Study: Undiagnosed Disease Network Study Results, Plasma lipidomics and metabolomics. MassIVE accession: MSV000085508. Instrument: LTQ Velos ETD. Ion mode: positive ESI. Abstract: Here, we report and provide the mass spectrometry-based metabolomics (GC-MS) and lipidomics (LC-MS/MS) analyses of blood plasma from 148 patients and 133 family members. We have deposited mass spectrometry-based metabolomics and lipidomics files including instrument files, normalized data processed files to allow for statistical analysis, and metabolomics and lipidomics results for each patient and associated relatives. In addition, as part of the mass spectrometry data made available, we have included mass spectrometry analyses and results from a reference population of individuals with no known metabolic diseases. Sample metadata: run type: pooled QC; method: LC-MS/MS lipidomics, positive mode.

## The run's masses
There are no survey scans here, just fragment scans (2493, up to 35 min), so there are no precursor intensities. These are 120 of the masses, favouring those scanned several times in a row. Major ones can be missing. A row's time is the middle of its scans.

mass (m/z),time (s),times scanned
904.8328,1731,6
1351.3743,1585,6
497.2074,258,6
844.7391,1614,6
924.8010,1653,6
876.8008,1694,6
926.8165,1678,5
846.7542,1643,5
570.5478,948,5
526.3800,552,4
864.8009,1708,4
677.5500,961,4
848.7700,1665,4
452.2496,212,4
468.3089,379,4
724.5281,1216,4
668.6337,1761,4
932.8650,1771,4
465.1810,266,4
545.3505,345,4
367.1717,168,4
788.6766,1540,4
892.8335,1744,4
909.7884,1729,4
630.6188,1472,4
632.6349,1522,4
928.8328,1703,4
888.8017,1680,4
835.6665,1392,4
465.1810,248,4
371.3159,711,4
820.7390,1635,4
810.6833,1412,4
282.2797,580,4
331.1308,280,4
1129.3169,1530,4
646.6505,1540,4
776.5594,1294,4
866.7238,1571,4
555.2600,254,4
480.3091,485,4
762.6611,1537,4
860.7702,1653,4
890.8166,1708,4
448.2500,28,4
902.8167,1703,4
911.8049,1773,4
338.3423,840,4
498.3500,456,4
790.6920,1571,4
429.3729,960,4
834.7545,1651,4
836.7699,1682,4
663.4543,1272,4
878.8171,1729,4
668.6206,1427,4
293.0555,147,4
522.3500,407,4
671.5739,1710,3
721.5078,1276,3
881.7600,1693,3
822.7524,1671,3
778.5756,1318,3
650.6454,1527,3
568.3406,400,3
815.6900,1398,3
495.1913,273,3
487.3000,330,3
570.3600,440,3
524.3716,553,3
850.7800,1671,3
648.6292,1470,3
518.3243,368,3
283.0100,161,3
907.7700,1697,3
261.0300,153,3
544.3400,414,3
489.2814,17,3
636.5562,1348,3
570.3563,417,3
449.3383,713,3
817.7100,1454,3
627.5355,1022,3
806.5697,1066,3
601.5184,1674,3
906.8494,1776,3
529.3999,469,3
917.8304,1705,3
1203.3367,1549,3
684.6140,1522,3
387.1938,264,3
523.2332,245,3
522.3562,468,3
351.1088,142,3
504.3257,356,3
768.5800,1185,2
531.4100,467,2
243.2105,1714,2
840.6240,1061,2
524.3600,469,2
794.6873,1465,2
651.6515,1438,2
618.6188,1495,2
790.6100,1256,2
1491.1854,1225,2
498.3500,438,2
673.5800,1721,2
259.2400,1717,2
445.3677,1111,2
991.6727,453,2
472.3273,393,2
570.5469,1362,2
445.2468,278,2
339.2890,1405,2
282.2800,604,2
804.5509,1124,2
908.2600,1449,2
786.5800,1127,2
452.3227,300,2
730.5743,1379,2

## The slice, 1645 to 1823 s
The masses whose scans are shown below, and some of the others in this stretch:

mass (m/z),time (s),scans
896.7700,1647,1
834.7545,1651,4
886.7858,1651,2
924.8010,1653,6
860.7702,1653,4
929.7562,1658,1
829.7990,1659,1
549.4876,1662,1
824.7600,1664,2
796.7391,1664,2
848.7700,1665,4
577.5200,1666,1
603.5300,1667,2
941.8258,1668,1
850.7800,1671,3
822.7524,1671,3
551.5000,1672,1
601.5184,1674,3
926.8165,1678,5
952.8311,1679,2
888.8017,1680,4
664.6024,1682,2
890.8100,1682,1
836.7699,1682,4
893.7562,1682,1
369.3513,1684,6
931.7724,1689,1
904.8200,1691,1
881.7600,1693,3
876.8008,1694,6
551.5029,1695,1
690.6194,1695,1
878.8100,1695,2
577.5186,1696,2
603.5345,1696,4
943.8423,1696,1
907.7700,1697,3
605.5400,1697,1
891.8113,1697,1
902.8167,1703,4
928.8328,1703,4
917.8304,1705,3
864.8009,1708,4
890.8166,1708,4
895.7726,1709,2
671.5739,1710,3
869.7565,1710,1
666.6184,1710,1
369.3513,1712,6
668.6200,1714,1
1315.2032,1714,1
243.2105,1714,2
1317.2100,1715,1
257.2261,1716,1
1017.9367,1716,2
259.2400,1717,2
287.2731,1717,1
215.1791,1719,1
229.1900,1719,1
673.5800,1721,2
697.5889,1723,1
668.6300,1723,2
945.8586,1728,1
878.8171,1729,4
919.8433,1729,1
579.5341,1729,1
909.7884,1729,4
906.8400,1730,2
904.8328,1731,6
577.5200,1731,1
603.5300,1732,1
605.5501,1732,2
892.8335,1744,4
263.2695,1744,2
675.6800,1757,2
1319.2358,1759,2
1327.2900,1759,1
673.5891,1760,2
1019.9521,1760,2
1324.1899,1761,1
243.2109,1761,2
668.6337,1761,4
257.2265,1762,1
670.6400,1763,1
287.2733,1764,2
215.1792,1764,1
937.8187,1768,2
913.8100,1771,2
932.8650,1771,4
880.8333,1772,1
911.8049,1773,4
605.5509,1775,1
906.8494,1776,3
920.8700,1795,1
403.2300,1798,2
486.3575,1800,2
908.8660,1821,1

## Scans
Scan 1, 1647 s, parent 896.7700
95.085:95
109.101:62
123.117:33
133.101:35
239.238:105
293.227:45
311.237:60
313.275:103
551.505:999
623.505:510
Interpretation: triacylglycerol; TG 54:6; C57H98O6; [M+NH4]+. Sum composition; the individual chains are not resolved.
Fragment ions:
  623.505 = C41H67O4+
  551.505 = C35H67O4+
  313.275 = C19H37O3+
  311.237 = C22H31O+
  293.227 = C22H29+
  239.238 = C16H31O+
  109.101 = C8H13+
  95.085 = C7H11+

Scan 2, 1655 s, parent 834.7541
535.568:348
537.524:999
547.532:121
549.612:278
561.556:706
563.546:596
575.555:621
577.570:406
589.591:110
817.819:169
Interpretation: Composition C52H100NO6+; not identified further. This scan alone may not settle the call.

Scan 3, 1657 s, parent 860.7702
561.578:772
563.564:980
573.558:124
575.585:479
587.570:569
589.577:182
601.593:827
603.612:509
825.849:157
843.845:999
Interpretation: Tentative composition C54H102NO6+.

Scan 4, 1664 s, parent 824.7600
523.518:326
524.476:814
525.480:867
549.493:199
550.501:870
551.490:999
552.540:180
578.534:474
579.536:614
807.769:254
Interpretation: Tentative composition C51H100NO6+. The selected precursor is its M+2 isotope peak.

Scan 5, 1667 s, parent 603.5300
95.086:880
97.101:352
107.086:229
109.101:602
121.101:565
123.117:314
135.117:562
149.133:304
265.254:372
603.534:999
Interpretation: Formula candidates: C34H71N2O6+ 0.66. If C34H71N2O6+: assigned product ions: 265.254 C18H33O+, 149.133 C11H17+, 135.117 C10H15+, 123.117 C9H15+, 121.101 C9H13+, 109.101 C8H13+, 107.086 C8H11+, 97.101 C7H13+, 95.086 C7H11+. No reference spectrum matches.

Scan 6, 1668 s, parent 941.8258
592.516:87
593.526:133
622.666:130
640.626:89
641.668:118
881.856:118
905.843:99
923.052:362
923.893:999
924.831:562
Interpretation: Tentative composition C59H109N2O6+. Another ion of the same compound would help confirm this.

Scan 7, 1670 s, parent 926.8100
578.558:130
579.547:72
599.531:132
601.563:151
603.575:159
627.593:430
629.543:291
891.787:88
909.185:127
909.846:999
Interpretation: Composition C59H106NO6+; not identified further. The selected precursor is its M+2 isotope peak.

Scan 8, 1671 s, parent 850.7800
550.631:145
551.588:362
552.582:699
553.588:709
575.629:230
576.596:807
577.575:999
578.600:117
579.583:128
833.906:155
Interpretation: Tentative composition C53H102NO6+. The selected precursor is its M+2 isotope peak.

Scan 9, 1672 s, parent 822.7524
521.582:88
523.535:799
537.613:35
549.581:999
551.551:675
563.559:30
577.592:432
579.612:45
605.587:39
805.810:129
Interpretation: Tentative composition C51H100NO6+. This scan alone may not settle the call.

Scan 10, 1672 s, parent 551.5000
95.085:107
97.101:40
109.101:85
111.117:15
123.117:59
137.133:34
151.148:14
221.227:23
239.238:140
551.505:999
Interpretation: Composition C35H67O4+; not identified further. Likely class: Glycerolipids.
Fragment ions:
  551.505 = precursor
  239.238 = C16H31O+
  221.227 = C16H29+
  151.148 = C11H19+
  137.133 = C10H17+
  123.117 = C9H15+
  111.117 = C8H15+
  109.101 = C8H13+
  97.101 = C7H13+
  95.085 = C7H11+

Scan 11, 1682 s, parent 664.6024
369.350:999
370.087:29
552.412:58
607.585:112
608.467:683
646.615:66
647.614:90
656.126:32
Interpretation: Level 3: CE 18:3 | C45H74O2 | [M+NH4]+.
Fragment ions:
  607.585 = C43H75O+

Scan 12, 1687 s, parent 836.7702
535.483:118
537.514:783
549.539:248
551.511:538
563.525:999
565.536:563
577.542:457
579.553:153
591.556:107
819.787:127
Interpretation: Tentative composition C52H102NO6+. This scan alone may not settle the call.

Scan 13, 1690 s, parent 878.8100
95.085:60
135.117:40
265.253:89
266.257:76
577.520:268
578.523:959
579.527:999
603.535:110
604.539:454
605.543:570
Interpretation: Composition C55H106NO6+; not identified further. The selected precursor is its M+2 isotope peak.

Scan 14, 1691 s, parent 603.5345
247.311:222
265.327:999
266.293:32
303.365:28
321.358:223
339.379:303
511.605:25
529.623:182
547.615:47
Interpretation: Tentative composition C39H71O4+. This scan alone may not settle the call.

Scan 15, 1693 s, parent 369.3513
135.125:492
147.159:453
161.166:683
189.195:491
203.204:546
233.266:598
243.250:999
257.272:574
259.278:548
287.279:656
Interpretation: Composition C27H45+; not identified further. This scan alone may not settle the call. Much of the strong signal is not assigned to this ion.

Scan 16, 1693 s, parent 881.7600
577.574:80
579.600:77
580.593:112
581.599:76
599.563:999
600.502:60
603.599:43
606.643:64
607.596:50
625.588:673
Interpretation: C55H102NaO6+; most likely C55H102O6 as [M+Na]+. No structure assigned. Likely class: Glycerolipids. This scan alone may not settle the call.
Fragment ions:
  625.588 = C41H78NaO2+
  599.563 = C37H75O5+
  577.574 = C42H73+

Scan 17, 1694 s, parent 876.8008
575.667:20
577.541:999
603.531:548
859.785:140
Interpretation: Tentative composition C55H106NO6+. This scan alone may not settle the call.

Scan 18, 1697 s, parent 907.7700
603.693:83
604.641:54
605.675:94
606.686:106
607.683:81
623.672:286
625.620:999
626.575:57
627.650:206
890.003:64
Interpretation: Composition C57H104NaO6+; not identified further. This scan alone may not settle the call.

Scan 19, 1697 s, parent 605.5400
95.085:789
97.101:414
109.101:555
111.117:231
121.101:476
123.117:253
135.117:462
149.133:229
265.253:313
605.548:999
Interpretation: By mass alone: 149.133 C11H17+, 135.117 C10H15+, 123.117 C9H15+, 121.101 C9H13+, 111.117 C8H15+, 109.101 C8H13+, 97.101 C7H13+, 95.085 C7H11+. Formula candidates: C41H69N2O+ 0.25. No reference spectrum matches.

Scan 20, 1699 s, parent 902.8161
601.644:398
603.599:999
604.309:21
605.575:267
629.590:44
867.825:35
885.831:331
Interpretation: Tentative composition C57H108NO6+.
Fragment ions:
  629.590 = C42H77O3+

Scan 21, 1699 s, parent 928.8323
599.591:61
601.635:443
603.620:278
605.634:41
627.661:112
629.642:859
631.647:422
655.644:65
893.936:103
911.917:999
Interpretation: Tentative composition C59H110NO6+. This scan alone may not settle the call.

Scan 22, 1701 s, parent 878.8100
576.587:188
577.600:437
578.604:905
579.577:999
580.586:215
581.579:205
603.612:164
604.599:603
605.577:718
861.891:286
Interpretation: Tentative composition C55H106NO6+. The selected precursor is its M+2 isotope peak.

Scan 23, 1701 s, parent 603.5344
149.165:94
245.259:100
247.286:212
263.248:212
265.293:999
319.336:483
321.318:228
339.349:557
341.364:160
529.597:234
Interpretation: Tentative composition C39H71O4+.

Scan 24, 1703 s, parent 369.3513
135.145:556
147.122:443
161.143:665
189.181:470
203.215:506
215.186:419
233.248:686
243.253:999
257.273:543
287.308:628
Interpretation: Composition C27H45+; not identified further. This scan alone may not settle the call. Much of the strong signal is not assigned to this ion.

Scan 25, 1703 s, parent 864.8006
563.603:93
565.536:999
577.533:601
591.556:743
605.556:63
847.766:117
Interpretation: Composition C54H106NO6+; not identified further. This scan alone may not settle the call.

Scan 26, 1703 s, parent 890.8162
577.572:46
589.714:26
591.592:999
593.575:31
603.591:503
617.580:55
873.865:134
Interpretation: Tentative composition C56H108NO6+. This scan alone may not settle the call.

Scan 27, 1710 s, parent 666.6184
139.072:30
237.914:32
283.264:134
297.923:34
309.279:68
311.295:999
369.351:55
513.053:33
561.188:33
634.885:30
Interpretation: Likely the lipid CE 18:2 (C45H76O2, [M+NH4]+). This scan alone may not settle the call.
Fragment ions:
  369.351 = C27H45+
  311.295 = C20H39O2+
  309.279 = C20H37O2+
  283.264 = C18H35O2+

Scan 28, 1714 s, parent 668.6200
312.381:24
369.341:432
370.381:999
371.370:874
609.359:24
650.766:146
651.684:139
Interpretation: Tentative composition C41H82NO5+. This scan alone may not settle the call.

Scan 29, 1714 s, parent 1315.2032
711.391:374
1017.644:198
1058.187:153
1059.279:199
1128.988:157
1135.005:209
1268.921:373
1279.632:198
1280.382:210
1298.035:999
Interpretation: Composition C90H156NO4+; not identified further. Another ion of the same compound would help confirm this. Much of the strong signal is not assigned to this ion.

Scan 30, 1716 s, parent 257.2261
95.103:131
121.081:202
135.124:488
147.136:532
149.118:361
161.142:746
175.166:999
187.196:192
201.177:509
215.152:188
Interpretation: Composition C19H29+; not identified further. This scan alone may not settle the call. Much of the strong signal is not assigned to this ion.

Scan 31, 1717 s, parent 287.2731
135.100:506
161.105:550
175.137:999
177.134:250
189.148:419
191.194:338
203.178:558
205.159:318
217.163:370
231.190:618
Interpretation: Composition C21H35+; not identified further. This scan alone may not settle the call. Much of the strong signal is not assigned to this ion.

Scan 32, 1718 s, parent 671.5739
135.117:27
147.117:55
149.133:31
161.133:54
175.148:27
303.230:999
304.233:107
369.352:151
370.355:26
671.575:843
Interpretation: Appears at about the same time as scan 27, and the two masses fit one molecule, C45H76O2, as [M+NH4]+ there and [M+Na]+ here. Tentatively the lipid CE 18:2 (C45H76O2, [M+Na]+).
Fragment ions:
  671.575 = precursor
  369.352 = C27H45+
  303.230 = C18H32NaO2+
  161.133 = C12H17+
  147.117 = C11H15+

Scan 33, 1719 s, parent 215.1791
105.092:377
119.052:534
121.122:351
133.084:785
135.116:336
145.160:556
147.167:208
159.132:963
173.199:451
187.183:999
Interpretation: No formula scored well. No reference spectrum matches.

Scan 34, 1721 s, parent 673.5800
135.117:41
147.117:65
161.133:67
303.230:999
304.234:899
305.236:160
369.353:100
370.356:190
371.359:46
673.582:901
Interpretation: Likely the lipid CE 18:2 (C45H76O2, [M+Na]+). The selected precursor is its M+2 isotope peak.

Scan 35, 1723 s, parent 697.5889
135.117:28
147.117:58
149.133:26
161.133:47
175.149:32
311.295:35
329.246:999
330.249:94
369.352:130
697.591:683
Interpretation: C47H78NaO2+; most likely C47H78O2 as [M+Na]+. No structure assigned. Likely class: Steroids and steroid derivatives.
Fragment ions:
  697.591 = precursor
  369.352 = C27H45+
  329.246 = C20H34NaO2+
  161.133 = C12H17+
  147.117 = C11H15+

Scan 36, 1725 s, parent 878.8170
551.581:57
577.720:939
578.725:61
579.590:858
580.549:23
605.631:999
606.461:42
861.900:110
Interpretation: Tentative composition C55H108NO6+. This scan alone may not settle the call.

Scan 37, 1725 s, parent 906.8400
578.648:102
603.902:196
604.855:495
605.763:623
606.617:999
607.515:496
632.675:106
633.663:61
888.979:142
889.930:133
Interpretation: Tentative composition C57H110NO6+. The selected precursor is its M+2 isotope peak.

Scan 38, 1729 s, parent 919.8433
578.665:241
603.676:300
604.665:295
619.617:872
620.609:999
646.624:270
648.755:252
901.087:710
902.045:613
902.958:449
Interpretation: Tentative composition C57H111N2O6+. Another ion of the same compound would help confirm this.

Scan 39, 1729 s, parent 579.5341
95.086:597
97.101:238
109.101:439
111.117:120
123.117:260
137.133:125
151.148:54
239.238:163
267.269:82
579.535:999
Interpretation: Tentative composition C37H71O4+.
Fragment ions:
  579.535 = precursor
  267.269 = C18H35O+
  239.238 = C16H31O+
  151.148 = C11H19+
  137.133 = C10H17+
  123.117 = C9H15+
  111.117 = C8H15+
  109.101 = C8H13+
  97.101 = C7H13+
  95.086 = C7H11+

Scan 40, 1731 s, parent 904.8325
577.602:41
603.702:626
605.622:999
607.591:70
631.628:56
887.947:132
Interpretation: Tentative composition C57H110NO6+.
Fragment ions:
  605.622 = C41H81O2+

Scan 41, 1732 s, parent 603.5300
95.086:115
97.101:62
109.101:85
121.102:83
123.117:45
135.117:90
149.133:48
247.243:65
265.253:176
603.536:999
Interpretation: By mass alone: 149.133 C11H17+, 135.117 C10H15+, 123.117 C9H15+, 121.102 C9H13+, 109.101 C8H13+, 97.101 C7H13+, 95.086 C7H11+. No formula scored well. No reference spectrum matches.

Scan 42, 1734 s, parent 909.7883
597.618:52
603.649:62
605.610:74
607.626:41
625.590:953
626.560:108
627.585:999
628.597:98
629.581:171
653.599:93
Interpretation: Composition C57H106NaO6+; not identified further. This scan alone may not settle the call.

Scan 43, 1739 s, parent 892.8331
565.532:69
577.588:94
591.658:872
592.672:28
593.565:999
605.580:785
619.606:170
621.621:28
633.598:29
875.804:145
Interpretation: Tentative composition C56H110NO6+.

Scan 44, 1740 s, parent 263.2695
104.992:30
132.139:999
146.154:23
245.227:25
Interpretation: Tentative composition C14H35N2O2+.
Fragment ions:
  132.139 = C7H18NO+

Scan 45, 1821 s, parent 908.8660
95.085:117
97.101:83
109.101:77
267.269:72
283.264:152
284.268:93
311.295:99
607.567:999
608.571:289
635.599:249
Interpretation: Level 3: TG 54:0 | C57H110O6 | [M+NH4]+.
Fragment ions:
  635.599 = C41H79O4+
  607.567 = C39H75O4+
  311.295 = C20H39O2+
  283.264 = C18H35O2+
  267.269 = C18H35O+
  109.101 = C8H13+
  97.101 = C7H13+
  95.085 = C7H11+

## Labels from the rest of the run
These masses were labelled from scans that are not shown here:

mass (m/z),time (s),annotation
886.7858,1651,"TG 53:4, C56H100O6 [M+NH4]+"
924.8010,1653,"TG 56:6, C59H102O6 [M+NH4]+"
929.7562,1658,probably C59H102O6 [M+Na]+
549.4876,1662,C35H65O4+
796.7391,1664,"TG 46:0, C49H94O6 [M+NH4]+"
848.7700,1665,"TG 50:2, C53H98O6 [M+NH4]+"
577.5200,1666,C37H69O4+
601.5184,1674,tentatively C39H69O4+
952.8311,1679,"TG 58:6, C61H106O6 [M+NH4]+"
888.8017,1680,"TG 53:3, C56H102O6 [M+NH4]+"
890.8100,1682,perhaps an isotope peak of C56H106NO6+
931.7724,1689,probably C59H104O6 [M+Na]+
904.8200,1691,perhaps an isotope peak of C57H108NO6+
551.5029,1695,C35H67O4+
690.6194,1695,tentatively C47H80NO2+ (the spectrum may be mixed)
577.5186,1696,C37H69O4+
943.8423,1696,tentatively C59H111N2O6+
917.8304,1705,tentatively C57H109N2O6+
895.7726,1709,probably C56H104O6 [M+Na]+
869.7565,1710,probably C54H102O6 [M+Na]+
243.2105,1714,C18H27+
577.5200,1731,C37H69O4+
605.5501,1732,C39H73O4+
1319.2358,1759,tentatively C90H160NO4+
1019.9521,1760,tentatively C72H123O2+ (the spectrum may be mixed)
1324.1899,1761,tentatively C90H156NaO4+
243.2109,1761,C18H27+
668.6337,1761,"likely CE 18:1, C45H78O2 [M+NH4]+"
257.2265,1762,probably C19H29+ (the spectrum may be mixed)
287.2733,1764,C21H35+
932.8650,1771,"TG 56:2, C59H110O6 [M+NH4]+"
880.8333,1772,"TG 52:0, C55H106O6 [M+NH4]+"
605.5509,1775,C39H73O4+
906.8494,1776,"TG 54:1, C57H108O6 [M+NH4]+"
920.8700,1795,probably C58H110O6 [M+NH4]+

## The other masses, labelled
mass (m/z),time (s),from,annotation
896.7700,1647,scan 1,"TG 54:6, C57H98O6 [M+NH4]+"
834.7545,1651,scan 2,probably C52H100NO6+
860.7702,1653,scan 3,tentatively C54H102NO6+
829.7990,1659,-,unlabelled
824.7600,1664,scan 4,perhaps an isotope peak of C51H100NO6+
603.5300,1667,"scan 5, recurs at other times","unlabelled (perhaps background, or a peak's tail)"
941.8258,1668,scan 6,tentatively C59H109N2O6+
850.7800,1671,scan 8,perhaps an isotope peak of C53H102NO6+
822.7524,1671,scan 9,tentatively C51H100NO6+
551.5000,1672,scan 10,C35H67O4+
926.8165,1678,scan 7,perhaps an isotope peak of C59H106NO6+
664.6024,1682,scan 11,"CE 18:3, C45H74O2 [M+NH4]+"
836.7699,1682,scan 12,tentatively C52H102NO6+
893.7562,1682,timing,probably [M+Na]+ of the molecule that gives 888.8017 (TG 53:3)
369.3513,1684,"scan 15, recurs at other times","probably C27H45+ (the spectrum may be mixed) (perhaps background, or a peak's tail)"
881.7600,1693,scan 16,probably C55H102O6 [M+Na]+
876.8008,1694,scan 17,tentatively C55H106NO6+
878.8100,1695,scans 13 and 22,perhaps an isotope peak of C55H106NO6+
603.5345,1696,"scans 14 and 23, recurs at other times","tentatively C39H71O4+ (perhaps background, or a peak's tail)"
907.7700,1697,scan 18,probably C57H104NaO6+
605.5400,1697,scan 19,unlabelled
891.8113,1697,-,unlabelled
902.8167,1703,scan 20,tentatively C57H108NO6+
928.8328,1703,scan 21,tentatively C59H110NO6+
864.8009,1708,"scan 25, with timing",probably [M+NH4]+ of the molecule that gives 869.7565 (C54H102O6)
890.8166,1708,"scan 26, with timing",probably [M+NH4]+ of the molecule that gives 895.7726 (C56H104O6)
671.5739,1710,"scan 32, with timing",probably [M+Na]+ of the molecule that gives 666.6184 (likely CE 18:2)
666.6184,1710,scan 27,"likely CE 18:2, C45H76O2 [M+NH4]+"
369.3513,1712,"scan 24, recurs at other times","probably C27H45+ (the spectrum may be mixed) (perhaps background, or a peak's tail)"
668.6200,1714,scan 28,tentatively C41H82NO5+
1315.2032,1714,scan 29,probably C90H156NO4+ (the spectrum may be mixed)
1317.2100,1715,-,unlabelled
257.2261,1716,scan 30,probably C19H29+ (the spectrum may be mixed)
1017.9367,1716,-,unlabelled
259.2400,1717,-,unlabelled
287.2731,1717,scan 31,probably C21H35+ (the spectrum may be mixed)
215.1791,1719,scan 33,unlabelled
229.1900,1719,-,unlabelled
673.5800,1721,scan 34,perhaps an isotope peak of C45H76NaO2+
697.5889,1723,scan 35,probably C47H78O2 [M+Na]+
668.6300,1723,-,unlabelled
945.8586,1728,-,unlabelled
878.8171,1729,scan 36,tentatively C55H108NO6+
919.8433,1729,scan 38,tentatively C57H111N2O6+
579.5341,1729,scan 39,tentatively C37H71O4+
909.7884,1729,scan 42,probably C57H106NaO6+
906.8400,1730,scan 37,perhaps an isotope peak of C57H110NO6+
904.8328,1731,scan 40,tentatively C57H110NO6+
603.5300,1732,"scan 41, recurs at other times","unlabelled (perhaps background, or a peak's tail)"
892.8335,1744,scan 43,tentatively C56H110NO6+
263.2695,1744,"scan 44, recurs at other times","tentatively C14H35N2O2+ (perhaps background, or a peak's tail)"
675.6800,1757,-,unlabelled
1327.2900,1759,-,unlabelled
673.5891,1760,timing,probably [M+Na]+ of the molecule that gives 668.6337 (likely CE 18:1)
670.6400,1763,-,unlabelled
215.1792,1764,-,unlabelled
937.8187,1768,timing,probably [M+Na]+ of the molecule that gives 932.8650 (TG 56:2)
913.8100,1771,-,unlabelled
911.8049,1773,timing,probably [M+Na]+ of the molecule that gives 906.8494 (TG 54:1)
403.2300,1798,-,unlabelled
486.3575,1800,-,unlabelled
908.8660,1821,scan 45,"TG 54:0, C57H110O6 [M+NH4]+"

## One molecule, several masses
- At 1680 s, 2 masses probably come from one molecule, TG 53:3 (C56H102O6): 888.8017 [M+NH4]+ and 893.7562 [M+Na]+.
- At 1709 s, 2 masses probably come from one molecule, C56H104O6: 895.7726 [M+Na]+ and 890.8166 [M+NH4]+.
- At 1710 s, 2 masses probably come from one molecule, C54H102O6: 869.7565 [M+Na]+ and 864.8009 [M+NH4]+.
- At 1710 s, 2 masses probably come from one molecule, likely CE 18:2 (C45H76O2): 666.6184 [M+NH4]+ and 671.5739 [M+Na]+.
- At 1761 s, 2 masses probably come from one molecule, likely CE 18:1 (C45H78O2): 668.6337 [M+NH4]+ and 673.5891 [M+Na]+.
- At 1771 s, 2 masses probably come from one molecule, TG 56:2 (C59H110O6): 932.8650 [M+NH4]+ and 937.8187 [M+Na]+.
- At 1776 s, 2 masses probably come from one molecule, TG 54:1 (C57H108O6): 906.8494 [M+NH4]+ and 911.8049 [M+Na]+.